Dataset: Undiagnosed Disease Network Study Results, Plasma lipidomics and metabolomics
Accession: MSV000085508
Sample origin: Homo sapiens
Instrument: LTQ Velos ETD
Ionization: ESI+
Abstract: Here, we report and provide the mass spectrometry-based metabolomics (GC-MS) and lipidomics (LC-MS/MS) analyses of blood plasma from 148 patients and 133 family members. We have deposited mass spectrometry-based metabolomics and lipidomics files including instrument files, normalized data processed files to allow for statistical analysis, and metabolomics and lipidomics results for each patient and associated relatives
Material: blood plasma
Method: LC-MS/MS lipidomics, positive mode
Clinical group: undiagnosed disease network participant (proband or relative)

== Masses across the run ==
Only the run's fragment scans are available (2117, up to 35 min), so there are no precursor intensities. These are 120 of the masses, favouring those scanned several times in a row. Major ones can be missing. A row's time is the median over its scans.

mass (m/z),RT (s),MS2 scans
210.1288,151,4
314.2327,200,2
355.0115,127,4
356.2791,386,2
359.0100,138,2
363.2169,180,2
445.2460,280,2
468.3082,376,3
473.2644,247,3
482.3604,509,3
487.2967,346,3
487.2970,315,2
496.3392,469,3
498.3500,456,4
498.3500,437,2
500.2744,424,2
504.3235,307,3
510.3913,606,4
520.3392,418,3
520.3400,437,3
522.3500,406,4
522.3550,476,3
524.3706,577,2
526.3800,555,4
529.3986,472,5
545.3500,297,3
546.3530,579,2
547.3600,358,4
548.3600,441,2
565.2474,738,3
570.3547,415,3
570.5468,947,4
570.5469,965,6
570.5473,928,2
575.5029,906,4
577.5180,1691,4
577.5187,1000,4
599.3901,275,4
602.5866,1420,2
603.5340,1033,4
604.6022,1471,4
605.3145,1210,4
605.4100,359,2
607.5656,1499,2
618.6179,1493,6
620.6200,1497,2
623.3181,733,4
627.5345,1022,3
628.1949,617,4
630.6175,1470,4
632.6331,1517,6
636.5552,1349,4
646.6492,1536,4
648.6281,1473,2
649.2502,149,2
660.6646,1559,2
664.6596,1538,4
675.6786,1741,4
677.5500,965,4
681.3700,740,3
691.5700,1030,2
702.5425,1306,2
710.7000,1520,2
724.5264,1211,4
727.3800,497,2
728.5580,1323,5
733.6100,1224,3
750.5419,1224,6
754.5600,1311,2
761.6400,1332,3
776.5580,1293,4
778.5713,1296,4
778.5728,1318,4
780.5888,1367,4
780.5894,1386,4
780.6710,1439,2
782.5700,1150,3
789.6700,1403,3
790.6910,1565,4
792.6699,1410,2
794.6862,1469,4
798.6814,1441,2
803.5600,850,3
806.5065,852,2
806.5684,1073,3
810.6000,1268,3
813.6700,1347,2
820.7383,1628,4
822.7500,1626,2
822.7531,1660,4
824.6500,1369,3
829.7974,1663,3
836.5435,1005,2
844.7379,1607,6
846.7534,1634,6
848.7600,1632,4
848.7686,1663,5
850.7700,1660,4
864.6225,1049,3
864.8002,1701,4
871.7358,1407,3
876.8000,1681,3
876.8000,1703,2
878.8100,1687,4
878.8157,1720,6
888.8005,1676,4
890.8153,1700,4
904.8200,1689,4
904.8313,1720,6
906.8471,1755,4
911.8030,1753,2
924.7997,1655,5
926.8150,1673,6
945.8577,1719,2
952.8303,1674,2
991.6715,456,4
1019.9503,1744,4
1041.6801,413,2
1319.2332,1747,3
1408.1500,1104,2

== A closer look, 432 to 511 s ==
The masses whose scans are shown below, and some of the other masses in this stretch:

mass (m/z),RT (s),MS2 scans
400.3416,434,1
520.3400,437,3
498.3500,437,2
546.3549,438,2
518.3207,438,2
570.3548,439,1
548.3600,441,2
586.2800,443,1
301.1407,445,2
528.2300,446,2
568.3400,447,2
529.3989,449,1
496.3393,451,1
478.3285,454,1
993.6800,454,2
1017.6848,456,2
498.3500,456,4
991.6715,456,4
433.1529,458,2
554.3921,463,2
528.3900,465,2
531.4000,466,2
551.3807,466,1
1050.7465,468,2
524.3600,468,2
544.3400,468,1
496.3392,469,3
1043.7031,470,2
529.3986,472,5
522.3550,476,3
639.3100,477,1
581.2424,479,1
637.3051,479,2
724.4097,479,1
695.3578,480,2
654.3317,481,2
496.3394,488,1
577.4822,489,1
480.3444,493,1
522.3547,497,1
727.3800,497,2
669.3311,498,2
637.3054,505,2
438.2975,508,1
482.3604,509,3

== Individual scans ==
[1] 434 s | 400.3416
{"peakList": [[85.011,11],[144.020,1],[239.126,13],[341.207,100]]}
Ion formula C23H46NO4+; adduct and structure open. Some main peaks are unassigned, so the spectrum may be mixed.

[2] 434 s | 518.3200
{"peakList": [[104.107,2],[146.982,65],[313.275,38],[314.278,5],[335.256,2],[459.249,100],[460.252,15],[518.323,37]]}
A weak lead: LPC 16:0, C24H50NO7P, [M+Na]+.
Peak assignments:
518.323 = precursor
459.249 = C21H41NaO7P+
313.275 = C19H37O3+
146.982 = C2H5NaO4P+

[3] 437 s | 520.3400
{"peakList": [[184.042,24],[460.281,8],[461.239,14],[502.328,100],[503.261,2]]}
Ion formula probably C26H51NO7P+.
Peak assignments:
502.328 = C26H49NO6P+
460.281 = C23H43NO6P+

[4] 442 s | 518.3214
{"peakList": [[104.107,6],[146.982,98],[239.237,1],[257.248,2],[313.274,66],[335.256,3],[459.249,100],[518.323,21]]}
A weak lead: LPC 16:0, C24H50NO7P, [M+Na]+.
Peak assignments:
518.323 = precursor
459.249 = C21H41NaO7P+
313.274 = C19H37O3+
146.982 = C2H5NaO4P+
104.107 = C5H14NO+

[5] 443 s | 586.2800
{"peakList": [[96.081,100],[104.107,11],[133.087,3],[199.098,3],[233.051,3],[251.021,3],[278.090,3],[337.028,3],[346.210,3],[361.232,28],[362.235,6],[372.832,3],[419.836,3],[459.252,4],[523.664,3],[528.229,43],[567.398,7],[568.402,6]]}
By mass alone: 104.107 C5H14NO+, 96.081 C6H10N+.

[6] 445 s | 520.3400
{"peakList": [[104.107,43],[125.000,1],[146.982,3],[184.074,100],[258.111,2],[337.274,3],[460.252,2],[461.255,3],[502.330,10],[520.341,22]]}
Ion C26H51NO7P+, likely [M+H]+ of C26H50NO7P; structure open. Likely class: Glycerophospholipids.
Peak assignments:
520.341 = precursor
502.330 = C26H49NO6P+
184.074 = C5H15NO4P+
104.107 = C5H14NO+

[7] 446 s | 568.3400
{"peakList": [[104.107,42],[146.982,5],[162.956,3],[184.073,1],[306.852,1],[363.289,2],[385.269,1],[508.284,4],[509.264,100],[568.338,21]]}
Ion C28H52NNaO7P+, likely [M+Na]+ of C28H52NO7P; structure open. Likely class: Glycerophospholipids.
Peak assignments:
568.338 = precursor
509.264 = C25H43NaO7P+
146.982 = C2H5NaO4P+
104.107 = C5H14NO+

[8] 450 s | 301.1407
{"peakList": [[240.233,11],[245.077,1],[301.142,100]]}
Ion formula C16H22NaO4+; adduct and structure open. Another ion of the same compound would help confirm this.

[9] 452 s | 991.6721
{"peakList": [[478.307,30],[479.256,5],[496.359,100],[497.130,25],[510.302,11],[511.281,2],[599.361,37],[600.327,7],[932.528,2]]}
Ion formula C48H101N2O14P2+; adduct and structure open. This scan alone may not settle the call.
Peak assignments:
600.327 = C23H56NO12P2+
599.361 = C27H57N2O8P2+
510.302 = C34H40NO3+

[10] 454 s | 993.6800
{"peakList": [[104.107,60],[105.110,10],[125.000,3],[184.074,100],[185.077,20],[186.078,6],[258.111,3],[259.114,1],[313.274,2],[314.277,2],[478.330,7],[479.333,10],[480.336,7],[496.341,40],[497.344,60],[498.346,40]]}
Ion formula probably C48H101N2O14P2+. What was isolated is the M+2 isotope of that ion.

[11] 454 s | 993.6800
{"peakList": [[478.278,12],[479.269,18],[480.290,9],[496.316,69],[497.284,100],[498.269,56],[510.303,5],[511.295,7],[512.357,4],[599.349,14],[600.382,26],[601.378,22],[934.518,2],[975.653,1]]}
Ion formula probably C48H101N2O14P2+. What was isolated is the M+2 isotope of that ion.

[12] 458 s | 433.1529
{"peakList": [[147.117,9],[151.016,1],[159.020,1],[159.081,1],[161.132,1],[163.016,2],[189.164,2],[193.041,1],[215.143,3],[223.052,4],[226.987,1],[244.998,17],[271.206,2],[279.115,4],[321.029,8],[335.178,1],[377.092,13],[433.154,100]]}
Neutral losses: C4H8 to 377.092. By mass alone: 161.132 C12H17+, 147.117 C11H15+. Tentative formulas, best first: C24H27NaO4P+, score 0.28.

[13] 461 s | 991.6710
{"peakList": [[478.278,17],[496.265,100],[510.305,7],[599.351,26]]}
Ion formula C48H101N2O14P2+; adduct and structure open. This scan alone may not settle the call.

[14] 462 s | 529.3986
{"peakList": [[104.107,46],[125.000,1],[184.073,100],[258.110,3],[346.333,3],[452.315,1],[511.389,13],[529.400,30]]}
Neutral losses: H2O to 511.389. By mass alone: 104.107 C5H14NO+. Possible markers: 104.107 (choline). Tentative formulas, best first: C25H58N2O7P+, score 0.22.

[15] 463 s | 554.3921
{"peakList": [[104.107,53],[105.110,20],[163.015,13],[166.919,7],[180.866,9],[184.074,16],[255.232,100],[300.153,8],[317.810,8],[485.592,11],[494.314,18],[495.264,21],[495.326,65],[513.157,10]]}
Ion formula probably C26H57N3O7P+. This scan alone may not settle the call.
Peak assignments:
255.232 = C16H31O2+
184.074 = C5H15NO4P+
163.015 = C5H8O4P+
104.107 = C5H14NO+

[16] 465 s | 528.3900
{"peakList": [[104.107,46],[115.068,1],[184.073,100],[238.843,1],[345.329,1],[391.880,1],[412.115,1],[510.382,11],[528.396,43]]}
Neutral losses: H2O to 510.382. By mass alone: 104.107 C5H14NO+. Possible markers: 104.107 (choline).

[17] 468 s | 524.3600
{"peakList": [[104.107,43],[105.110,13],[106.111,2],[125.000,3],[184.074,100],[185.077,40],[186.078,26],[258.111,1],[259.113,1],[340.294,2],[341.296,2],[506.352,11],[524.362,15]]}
Ion formula probably C26H53NO7P+. What was isolated is the M+2 isotope of that ion.

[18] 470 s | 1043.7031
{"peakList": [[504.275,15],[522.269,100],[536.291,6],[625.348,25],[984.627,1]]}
Ion formula C52H105N2O14P2+; adduct and structure open. This scan alone may not settle the call. Some main peaks are unassigned, so the spectrum may be mixed.

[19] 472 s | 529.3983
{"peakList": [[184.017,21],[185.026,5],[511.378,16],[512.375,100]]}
Ion formula probably C32H53N2O4+. This scan alone may not settle the call.
Peak assignments:
512.375 = C32H50NO4+

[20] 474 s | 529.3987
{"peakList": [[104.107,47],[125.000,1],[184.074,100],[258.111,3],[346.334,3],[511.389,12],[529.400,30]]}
Neutral losses: H2O to 511.389. By mass alone: 104.107 C5H14NO+. Possible markers: 104.107 (choline). Tentative formulas, best first: C25H58N2O7P+, score 0.18.

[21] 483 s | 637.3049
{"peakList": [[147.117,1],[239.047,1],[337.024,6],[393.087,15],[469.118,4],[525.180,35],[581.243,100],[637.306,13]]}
Ion formula probably C33H51O8P2+. Another ion of the same compound would help confirm this.
Peak assignments:
637.306 = precursor
581.243 = C29H43O8P2+
525.180 = C25H35O8P2+
393.087 = C15H23O8P2+
337.024 = C11H15O8P2+

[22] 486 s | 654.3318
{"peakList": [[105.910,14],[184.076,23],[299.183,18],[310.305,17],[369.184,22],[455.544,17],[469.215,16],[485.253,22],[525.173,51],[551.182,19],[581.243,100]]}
Ion formula probably C33H54NO8P2+. This scan alone may not settle the call.
Peak assignments:
581.243 = C29H43O8P2+
469.215 = C23H37NO5P2+•
369.184 = C19H30O5P+
184.076 = C12H10NO+

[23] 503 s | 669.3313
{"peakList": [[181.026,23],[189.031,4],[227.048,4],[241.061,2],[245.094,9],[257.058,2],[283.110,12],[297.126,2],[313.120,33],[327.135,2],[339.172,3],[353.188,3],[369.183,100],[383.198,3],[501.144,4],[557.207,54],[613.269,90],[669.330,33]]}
Neutral losses: C4H8 to 613.269. Tentative formulas, best first: C41H46N2NaO5+, score 0.10.

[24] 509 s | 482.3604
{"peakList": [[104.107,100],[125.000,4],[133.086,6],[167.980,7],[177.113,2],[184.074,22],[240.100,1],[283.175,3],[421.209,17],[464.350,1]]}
A weak lead: LPC O-16:0, C24H52NO6P, [M+H]+.
Peak assignments:
184.074 = C5H15NO4P+
104.107 = C5H14NO+

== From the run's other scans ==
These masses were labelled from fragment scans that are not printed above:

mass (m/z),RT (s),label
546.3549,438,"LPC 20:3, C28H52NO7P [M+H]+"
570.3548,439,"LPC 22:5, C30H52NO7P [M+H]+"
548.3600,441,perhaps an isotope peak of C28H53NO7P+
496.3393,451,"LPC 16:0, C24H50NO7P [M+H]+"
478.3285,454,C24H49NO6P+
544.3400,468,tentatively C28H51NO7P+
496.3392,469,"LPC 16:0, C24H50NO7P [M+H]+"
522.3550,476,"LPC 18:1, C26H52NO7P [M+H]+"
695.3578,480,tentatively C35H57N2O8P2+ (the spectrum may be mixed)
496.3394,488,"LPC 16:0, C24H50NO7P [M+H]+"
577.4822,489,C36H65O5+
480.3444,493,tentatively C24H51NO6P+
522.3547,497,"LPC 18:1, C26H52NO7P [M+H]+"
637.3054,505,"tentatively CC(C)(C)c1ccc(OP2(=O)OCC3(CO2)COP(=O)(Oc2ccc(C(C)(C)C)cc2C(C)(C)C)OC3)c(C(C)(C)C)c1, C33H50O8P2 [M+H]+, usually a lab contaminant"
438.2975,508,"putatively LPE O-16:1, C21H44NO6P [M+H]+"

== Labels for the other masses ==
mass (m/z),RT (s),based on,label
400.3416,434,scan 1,probably C23H46NO4+ (the spectrum may be mixed)
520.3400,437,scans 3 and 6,probably C26H50NO7P [M+H]+
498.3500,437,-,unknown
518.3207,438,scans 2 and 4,"tentatively LPC 16:0, C24H50NO7P [M+Na]+"
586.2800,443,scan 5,unknown
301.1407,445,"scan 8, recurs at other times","probably C16H22NaO4+ (perhaps background, or a peak's tail)"
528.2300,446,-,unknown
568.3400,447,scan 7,probably C28H52NO7P [M+Na]+
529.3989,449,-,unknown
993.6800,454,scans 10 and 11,perhaps an isotope peak of C48H101N2O14P2+
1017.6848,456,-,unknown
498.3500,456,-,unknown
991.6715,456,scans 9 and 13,probably C48H101N2O14P2+
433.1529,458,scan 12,unknown
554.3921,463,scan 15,tentatively C26H57N3O7P+
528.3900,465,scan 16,unknown
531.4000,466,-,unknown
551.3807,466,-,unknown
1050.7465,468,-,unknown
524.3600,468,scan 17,perhaps an isotope peak of C26H53NO7P+
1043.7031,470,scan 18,probably C52H105N2O14P2+ (the spectrum may be mixed)
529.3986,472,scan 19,tentatively C32H53N2O4+
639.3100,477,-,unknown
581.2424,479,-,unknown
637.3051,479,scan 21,tentatively C33H51O8P2+
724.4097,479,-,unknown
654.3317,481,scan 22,tentatively C33H54NO8P2+
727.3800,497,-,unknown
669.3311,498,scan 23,unknown
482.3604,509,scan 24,"tentatively LPC O-16:0, C24H52NO6P [M+H]+"